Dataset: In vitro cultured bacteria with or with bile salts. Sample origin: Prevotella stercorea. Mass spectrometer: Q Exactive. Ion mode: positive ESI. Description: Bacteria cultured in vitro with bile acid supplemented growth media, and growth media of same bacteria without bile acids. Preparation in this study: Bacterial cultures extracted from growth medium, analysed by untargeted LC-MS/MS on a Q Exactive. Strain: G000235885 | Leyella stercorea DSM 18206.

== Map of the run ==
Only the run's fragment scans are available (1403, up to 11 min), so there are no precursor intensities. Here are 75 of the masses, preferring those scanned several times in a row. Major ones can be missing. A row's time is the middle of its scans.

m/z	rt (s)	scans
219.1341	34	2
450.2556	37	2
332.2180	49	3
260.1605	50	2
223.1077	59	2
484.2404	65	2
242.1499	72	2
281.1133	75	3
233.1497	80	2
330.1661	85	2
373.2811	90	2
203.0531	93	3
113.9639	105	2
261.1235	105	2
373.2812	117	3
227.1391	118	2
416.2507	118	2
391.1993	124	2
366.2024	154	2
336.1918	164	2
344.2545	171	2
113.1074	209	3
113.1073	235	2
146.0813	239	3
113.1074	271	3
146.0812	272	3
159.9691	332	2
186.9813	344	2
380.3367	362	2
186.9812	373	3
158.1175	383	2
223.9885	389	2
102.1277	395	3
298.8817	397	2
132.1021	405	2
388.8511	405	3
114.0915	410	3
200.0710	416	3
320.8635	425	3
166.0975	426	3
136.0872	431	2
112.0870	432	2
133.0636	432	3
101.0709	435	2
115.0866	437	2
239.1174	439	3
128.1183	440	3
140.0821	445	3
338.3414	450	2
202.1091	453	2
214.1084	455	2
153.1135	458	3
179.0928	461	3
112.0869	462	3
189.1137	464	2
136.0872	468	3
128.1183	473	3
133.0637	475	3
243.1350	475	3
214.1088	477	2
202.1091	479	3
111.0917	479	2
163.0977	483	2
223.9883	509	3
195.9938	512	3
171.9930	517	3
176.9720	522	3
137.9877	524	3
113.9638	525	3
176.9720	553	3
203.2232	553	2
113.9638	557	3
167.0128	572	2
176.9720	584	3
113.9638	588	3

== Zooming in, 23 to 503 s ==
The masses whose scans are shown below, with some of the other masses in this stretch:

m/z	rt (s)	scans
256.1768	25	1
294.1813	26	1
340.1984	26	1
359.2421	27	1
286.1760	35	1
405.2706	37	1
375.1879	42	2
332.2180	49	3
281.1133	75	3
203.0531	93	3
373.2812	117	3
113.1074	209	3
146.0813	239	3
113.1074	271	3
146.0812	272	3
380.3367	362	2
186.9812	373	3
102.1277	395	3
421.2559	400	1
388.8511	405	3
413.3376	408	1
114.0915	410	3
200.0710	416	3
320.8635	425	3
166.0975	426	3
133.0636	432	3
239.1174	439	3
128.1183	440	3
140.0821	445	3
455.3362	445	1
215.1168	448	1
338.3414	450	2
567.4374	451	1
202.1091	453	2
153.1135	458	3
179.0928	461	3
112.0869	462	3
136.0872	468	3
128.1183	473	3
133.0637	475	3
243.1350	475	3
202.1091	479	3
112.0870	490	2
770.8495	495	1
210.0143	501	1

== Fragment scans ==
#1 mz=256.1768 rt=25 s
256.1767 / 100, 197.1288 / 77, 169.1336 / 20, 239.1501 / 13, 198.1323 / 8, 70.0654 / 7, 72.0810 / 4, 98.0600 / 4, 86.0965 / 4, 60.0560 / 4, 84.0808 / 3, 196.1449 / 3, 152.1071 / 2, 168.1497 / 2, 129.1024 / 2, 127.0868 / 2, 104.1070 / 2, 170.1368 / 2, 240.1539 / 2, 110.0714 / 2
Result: Likely formula C11H21N5O2 ([M+H]+, ion C11H22N5O2+). (p = 0.99).
Structure candidates for C11H21N5O2 [M+H]+, most likely first: CC(C)C1NC(=O)C(CCCNC(=N)N)NC1=O (in silico): 0.18; something else: 0.82
Peak assignments: 70.0654 = C4H8N+; 72.0810 = C4H10N+; 84.0808 = C5H10N+; 86.0965 = C5H12N+; 98.0600 = C5H8NO+; 169.1336 = C9H17N2O+ (loss of C2H5N3O); 197.1288 = C10H17N2O2+ (loss of CH5N3); 239.1501 = C11H19N4O2+ (loss of NH3); 256.1767 = C11H22N5O2+ precursor

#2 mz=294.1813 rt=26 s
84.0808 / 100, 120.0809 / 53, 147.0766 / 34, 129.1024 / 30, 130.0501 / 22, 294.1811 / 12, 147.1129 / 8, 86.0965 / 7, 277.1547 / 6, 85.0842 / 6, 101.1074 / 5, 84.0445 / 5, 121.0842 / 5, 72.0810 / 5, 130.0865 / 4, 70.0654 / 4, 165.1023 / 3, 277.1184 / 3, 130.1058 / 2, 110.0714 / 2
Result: Likely formula C15H23N3O3 ([M+H]+, ion C15H24N3O3+). (p = 0.98).
Structure candidates for C15H23N3O3 [M+H]+, most likely first: Lysylphenylalanine, NCCCCC(N)C(=O)NC(Cc1ccccc1)C(=O)O: 0.47; phenylalanyllysine, NCCCCC(NC(=O)C(N)Cc1ccccc1)C(=O)O: 0.11; something else: 0.42
Peak assignments: 72.0810 = C4H10N+; 84.0445 = C4H6NO+; 84.0808 = C5H10N+; 86.0965 = C5H12N+; 101.1074 = C5H13N2+; 120.0809 = C8H10N+; 129.1024 = C6H13N2O+; 130.0501 = C5H8NO3+; 147.0766 = C5H11N2O3+; 147.1129 = C6H15N2O2+; 277.1547 = C15H21N2O3+ (loss of NH3); 294.1811 = C15H24N3O3+ precursor

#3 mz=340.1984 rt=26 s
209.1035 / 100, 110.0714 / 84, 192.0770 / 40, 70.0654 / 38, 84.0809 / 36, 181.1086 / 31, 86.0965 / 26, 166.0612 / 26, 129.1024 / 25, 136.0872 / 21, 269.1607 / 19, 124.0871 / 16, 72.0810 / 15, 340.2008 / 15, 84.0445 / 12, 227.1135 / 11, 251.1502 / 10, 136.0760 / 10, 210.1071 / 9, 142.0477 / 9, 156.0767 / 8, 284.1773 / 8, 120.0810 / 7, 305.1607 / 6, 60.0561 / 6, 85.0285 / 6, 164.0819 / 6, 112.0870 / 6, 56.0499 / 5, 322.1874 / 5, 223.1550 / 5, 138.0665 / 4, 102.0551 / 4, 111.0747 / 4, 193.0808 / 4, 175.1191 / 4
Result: Likely formula C15H25N5O4 ([M+H]+, ion C15H26N5O4+). (p = 0.95). Class: Polypeptides.
Structure candidates for C15H25N5O4 [M+H]+, most likely first: CCC(C)C(NC(=O)C(Cc1cnc[nH]1)NC(=O)C(C)N)C(=O)O: 0.14; CC(C)CC(NC(=O)C(Cc1cnc[nH]1)NC(=O)C(C)N)C(=O)O: 0.13; something else: 0.73
Peak assignments: 56.0499 = C3H6N+; 70.0654 = C4H8N+; 72.0810 = C4H10N+; 84.0445 = C4H6NO+; 84.0809 = C5H10N+; 85.0285 = C4H5O2+; 86.0965 = C5H12N+; 102.0551 = C4H8NO2+; 110.0714 = C5H8N3+; 112.0870 = C5H10N3+; 120.0810 = C8H10N+; 124.0871 = C6H10N3+; 129.1024 = C6H13N2O+; 136.0760 = C8H10NO+; 136.0872 = C7H10N3+; 138.0665 = C6H8N3O+; 156.0767 = C6H10N3O2+; 164.0819 = C8H10N3O+; 166.0612 = C7H8N3O2+; 181.1086 = C8H13N4O+; 192.0770 = C9H10N3O2+; 209.1035 = C9H13N4O2+; 223.1550 = C11H19N4O+; 227.1135 = C9H15N4O3+; 251.1502 = C12H19N4O2+ (loss of C3H7NO2); 269.1607 = C12H21N4O3+ (loss of C3H5NO); 305.1607 = C15H21N4O3+ (loss of H2O + NH3); 322.1874 = C15H24N5O3+ (loss of H2O); 340.2008 = C15H26N5O4+ precursor

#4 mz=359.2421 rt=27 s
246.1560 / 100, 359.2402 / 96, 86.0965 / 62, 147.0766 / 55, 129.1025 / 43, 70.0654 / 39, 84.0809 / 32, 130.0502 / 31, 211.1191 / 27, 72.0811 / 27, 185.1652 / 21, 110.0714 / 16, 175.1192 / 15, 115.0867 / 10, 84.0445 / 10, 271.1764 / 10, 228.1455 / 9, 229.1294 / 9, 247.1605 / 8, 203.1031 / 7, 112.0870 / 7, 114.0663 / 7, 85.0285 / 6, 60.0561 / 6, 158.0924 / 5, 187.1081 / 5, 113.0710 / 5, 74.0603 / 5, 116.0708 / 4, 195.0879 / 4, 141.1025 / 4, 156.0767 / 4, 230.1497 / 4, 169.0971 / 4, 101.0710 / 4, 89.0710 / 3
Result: Likely formula C15H30N6O4 ([M+H]+, ion C15H31N6O4+). (p = 0.96).
Peak assignments: 70.0654 = C4H8N+; 72.0811 = C4H10N+; 74.0603 = C3H8NO+; 84.0445 = C4H6NO+; 84.0809 = C5H10N+; 85.0285 = C4H5O2+; 86.0965 = C5H12N+; 110.0714 = C5H8N3+; 112.0870 = C5H10N3+; 113.0710 = C5H9N2O+; 114.0663 = C4H8N3O+; 115.0867 = C5H11N2O+; 116.0708 = C5H10NO2+; 129.1025 = C6H13N2O+; 130.0502 = C5H8NO3+; 141.1025 = C7H13N2O+; 147.0766 = C5H11N2O3+; 156.0767 = C6H10N3O2+; 158.0924 = C6H12N3O2+; 175.1192 = C6H15N4O2+; 185.1652 = C10H21N2O+; 187.1081 = C8H15N2O3+; 195.0879 = C8H11N4O2+; 203.1031 = C8H15N2O4+; 211.1191 = C9H15N4O2+; 228.1455 = C9H18N5O2+; 229.1294 = C9H17N4O3+; 246.1560 = C9H20N5O3+; 271.1764 = C12H23N4O3+ (loss of C3H8N2O); 359.2402 = C15H31N6O4+ precursor

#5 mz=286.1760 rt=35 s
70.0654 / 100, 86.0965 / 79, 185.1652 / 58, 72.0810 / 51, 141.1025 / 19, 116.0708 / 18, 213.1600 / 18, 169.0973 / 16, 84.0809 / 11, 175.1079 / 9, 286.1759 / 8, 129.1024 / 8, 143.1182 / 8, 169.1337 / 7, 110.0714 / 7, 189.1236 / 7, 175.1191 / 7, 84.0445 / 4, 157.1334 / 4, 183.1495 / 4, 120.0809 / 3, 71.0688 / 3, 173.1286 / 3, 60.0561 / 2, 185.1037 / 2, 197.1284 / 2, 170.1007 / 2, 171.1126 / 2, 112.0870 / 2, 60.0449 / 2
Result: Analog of Pro-ile (CCC(C)C(NC(=O)C1CCCN1)C(=O)O); mass difference +57.0215, +C2H3NO. (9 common, 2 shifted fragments) That gives C13H23N3O4 ([M+H]+). The formula is firmer than the structure.
Peak assignments: 70.0654 = C4H8N+; 72.0810 = C4H10N+; 84.0445 = C4H6NO+; 84.0809 = C5H10N+; 86.0965 = C5H12N+; 110.0714 = C5H8N3+; 116.0708 = C5H10NO2+; 120.0809 = C8H10N+; 129.1024 = C6H13N2O+; 141.1025 = C7H13N2O+; 143.1182 = C7H15N2O+; 183.1495 = C10H19N2O+; 185.1652 = C10H21N2O+; 189.1236 = C8H17N2O3+ (loss of C5H7NO); 286.1759 = C13H24N3O4+ precursor

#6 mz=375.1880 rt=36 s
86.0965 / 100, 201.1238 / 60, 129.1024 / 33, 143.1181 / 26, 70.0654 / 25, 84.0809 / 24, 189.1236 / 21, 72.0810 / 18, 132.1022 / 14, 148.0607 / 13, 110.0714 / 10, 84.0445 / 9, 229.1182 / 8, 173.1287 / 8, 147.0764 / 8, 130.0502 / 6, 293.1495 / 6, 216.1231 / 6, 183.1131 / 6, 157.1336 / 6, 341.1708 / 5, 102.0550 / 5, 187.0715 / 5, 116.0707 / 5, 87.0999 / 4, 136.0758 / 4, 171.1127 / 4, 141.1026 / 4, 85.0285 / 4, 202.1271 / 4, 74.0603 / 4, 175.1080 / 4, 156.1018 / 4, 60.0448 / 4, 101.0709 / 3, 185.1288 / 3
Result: Likely formula C15H26N4O7 ([M+H]+, ion C15H27N4O7+). (p = 0.95).
Peak assignments: 70.0654 = C4H8N+; 72.0810 = C4H10N+; 84.0445 = C4H6NO+; 84.0809 = C5H10N+; 86.0965 = C5H12N+; 102.0550 = C4H8NO2+; 110.0714 = C5H8N3+; 116.0707 = C5H10NO2+; 129.1024 = C6H13N2O+; 130.0502 = C5H8NO3+; 132.1022 = C6H14NO2+; 136.0758 = C8H10NO+; 143.1181 = C7H15N2O+; 147.0764 = C5H11N2O3+; 148.0607 = C5H10NO4+; 157.1336 = C8H17N2O+; 171.1127 = C8H15N2O2+; 173.1287 = C8H17N2O2+; 183.1131 = C9H15N2O2+; 187.0715 = C7H11N2O4+; 189.1236 = C8H17N2O3+; 201.1238 = C9H17N2O3+; 216.1231 = C10H18NO4+; 229.1182 = C10H17N2O4+

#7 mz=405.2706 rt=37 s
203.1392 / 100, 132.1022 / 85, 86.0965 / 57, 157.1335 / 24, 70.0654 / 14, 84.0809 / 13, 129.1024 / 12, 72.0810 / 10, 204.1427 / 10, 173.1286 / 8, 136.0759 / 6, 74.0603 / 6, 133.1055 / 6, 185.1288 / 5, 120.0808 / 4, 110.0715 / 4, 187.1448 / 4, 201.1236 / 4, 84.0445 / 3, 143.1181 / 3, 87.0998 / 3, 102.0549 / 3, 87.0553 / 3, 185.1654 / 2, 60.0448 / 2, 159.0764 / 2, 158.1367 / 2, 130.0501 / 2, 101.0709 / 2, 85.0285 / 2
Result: Ion formula C18H37N4O6+; adduct and structure open. (p = 0.93).
Peak assignments: 70.0654 = C4H8N+; 72.0810 = C4H10N+; 74.0603 = C3H8NO+; 84.0809 = C5H10N+; 86.0965 = C5H12N+; 110.0715 = C5H8N3+; 120.0808 = C8H10N+; 129.1024 = C6H13N2O+; 132.1022 = C6H14NO2+; 136.0759 = C8H10NO+; 157.1335 = C8H17N2O+; 173.1286 = C8H17N2O2+; 185.1288 = C9H17N2O2+; 203.1392 = C9H19N2O3+

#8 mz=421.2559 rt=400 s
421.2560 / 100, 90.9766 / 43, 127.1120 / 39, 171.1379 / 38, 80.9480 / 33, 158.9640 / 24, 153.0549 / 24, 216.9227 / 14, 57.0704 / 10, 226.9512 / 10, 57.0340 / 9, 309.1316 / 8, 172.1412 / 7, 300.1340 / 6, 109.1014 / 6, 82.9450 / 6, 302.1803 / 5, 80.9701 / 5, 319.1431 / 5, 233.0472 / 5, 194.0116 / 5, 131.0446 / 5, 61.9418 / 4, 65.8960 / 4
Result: Ion formula C22H38NaO6+; adduct and structure open. Another ion of the same compound would help confirm this.

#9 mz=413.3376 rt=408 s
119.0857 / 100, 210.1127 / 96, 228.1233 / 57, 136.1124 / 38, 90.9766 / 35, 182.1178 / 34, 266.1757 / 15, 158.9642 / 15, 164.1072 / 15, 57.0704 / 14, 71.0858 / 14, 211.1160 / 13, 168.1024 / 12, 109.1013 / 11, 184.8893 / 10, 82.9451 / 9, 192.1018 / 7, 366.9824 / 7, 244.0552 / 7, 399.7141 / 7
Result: Likely formula C23H41NO4 ([M+NH4]+, ion C23H45N2O4+). (p = 0.87). Class: Fatty Acyls.
Peak assignments: 57.0704 = C4H9+; 71.0858 = C5H11+; 109.1013 = C8H13+; 119.0857 = C9H11+; 136.1124 = C9H14N+; 164.1072 = C10H14NO+; 168.1024 = C9H14NO2+; 182.1178 = C10H16NO2+; 192.1018 = C11H14NO2+; 210.1127 = C11H16NO3+; 228.1233 = C11H18NO4+

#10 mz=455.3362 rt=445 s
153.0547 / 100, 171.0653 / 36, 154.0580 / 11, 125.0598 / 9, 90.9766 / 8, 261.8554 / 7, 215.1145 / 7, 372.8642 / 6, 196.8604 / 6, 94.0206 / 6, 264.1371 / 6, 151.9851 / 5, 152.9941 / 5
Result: Best ion formula, uncertain: C26H47O6+. Another ion of the same compound would help confirm this. (p = 0.87).
Peak assignments: 125.0598 = C7H9O2+; 153.0547 = C8H9O3+; 171.0653 = C8H11O4+

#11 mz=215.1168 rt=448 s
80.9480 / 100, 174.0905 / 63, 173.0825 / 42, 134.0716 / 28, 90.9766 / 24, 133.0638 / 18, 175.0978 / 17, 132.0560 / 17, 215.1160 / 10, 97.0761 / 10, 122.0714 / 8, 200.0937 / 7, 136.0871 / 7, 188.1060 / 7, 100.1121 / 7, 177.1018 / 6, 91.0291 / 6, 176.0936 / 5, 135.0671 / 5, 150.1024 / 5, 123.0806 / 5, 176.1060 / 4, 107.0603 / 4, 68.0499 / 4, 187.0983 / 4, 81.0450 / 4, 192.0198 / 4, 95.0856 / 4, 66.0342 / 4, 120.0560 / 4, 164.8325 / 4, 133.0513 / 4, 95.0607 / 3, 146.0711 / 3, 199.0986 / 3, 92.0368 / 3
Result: By mass alone: 173.0825 C9H9N4+, 100.1121 C6H14N+, 97.0761 C5H9N2+, 91.0291 C5H3N2+.

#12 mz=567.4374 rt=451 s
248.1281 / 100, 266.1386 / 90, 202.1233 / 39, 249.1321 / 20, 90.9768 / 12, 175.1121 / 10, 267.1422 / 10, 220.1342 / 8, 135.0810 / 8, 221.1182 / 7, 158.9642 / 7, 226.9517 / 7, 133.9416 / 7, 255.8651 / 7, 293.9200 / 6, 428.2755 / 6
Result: Tentative formulas, best first: C32H59N2O6+, score 0.39. By mass alone: 135.0810 C9H11O+.

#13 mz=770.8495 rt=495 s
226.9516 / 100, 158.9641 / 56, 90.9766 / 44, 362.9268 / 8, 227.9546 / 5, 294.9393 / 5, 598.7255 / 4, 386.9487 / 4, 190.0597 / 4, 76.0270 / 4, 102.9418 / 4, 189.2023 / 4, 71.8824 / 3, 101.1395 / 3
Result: Likely salt cluster ion. A better scan would help confirm this. (p = 0.83)

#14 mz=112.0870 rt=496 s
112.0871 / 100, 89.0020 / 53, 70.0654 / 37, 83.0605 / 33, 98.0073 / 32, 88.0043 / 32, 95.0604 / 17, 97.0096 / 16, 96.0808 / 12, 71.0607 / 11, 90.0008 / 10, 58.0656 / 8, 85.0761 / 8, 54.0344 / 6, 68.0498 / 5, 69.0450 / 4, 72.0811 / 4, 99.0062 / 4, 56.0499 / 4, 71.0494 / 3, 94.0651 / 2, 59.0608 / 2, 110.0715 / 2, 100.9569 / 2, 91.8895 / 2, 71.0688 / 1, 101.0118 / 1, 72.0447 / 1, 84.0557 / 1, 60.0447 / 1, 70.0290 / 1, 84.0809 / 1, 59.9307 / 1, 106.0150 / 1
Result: Likely formula C5H9N3 ([M+H]+, ion C5H10N3+).

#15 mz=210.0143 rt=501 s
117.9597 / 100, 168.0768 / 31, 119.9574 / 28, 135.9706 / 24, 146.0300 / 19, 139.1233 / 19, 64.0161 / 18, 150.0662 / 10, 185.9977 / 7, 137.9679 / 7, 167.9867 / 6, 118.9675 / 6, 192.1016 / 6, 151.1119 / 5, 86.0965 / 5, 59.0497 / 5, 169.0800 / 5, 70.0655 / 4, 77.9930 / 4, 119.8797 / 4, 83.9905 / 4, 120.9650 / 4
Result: No annotation.

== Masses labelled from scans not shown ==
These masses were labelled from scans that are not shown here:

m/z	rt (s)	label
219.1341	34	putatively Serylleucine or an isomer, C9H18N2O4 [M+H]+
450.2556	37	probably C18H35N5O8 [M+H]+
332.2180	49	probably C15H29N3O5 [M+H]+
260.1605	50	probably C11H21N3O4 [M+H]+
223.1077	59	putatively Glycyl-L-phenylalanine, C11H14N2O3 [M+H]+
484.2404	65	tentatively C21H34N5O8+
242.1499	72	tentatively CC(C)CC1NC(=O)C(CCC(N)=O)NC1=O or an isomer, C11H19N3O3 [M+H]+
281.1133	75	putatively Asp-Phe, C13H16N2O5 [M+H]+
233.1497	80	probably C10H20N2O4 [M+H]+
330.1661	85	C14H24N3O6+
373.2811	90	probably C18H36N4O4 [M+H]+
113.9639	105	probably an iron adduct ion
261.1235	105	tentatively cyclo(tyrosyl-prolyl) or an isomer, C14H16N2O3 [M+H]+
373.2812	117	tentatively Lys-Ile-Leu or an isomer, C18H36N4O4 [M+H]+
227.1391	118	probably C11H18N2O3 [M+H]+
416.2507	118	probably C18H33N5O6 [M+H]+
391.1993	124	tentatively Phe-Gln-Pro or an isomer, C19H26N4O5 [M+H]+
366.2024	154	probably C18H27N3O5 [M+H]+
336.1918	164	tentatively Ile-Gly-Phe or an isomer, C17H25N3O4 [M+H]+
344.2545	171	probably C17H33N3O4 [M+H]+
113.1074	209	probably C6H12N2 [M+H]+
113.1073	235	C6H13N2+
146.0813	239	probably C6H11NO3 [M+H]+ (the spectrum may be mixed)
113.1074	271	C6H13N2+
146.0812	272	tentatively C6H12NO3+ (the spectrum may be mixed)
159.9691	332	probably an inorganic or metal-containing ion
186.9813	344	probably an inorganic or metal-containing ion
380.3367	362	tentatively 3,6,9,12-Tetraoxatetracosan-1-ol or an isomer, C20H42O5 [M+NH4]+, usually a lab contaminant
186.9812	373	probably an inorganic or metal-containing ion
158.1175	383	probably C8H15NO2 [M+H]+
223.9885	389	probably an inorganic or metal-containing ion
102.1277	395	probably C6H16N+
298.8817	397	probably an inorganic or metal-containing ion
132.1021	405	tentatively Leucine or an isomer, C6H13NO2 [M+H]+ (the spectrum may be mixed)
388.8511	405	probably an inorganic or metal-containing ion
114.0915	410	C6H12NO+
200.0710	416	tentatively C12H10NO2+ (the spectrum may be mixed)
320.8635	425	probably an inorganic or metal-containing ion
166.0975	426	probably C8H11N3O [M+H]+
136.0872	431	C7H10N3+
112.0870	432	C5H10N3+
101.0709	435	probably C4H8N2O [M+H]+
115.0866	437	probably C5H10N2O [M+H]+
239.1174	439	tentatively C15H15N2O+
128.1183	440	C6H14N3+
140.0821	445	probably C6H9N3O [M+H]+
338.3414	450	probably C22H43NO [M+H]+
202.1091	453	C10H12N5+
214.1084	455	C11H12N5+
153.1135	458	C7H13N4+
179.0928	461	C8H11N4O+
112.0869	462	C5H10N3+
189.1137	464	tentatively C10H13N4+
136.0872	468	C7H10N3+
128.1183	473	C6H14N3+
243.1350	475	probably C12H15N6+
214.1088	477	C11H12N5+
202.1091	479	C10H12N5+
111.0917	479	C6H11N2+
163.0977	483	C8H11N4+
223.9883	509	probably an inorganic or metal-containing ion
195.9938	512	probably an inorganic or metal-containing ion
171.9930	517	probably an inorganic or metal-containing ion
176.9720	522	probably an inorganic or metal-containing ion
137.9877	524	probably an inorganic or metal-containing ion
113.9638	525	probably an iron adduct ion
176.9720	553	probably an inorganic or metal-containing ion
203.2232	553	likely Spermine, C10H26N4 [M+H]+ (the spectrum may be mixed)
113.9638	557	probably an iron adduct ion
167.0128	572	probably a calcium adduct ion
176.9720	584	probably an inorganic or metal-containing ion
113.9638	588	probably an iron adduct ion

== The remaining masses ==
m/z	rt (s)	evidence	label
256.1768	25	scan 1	probably C11H21N5O2 [M+H]+
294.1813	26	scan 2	probably C15H23N3O3 [M+H]+
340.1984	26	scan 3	probably C15H25N5O4 [M+H]+
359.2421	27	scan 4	probably C15H30N6O4 [M+H]+
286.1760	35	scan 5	probably C13H23N3O4 [M+H]+
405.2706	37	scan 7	C18H37N4O6+
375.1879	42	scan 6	probably C15H26N4O7 [M+H]+
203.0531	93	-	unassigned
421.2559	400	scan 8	probably C22H38NaO6+
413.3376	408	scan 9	probably C23H41NO4 [M+NH4]+
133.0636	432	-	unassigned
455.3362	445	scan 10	tentatively C26H47O6+
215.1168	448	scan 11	unassigned
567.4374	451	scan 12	unassigned
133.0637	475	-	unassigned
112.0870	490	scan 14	probably C5H9N3 [M+H]+
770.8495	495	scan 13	probably a salt cluster ion
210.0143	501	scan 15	unassigned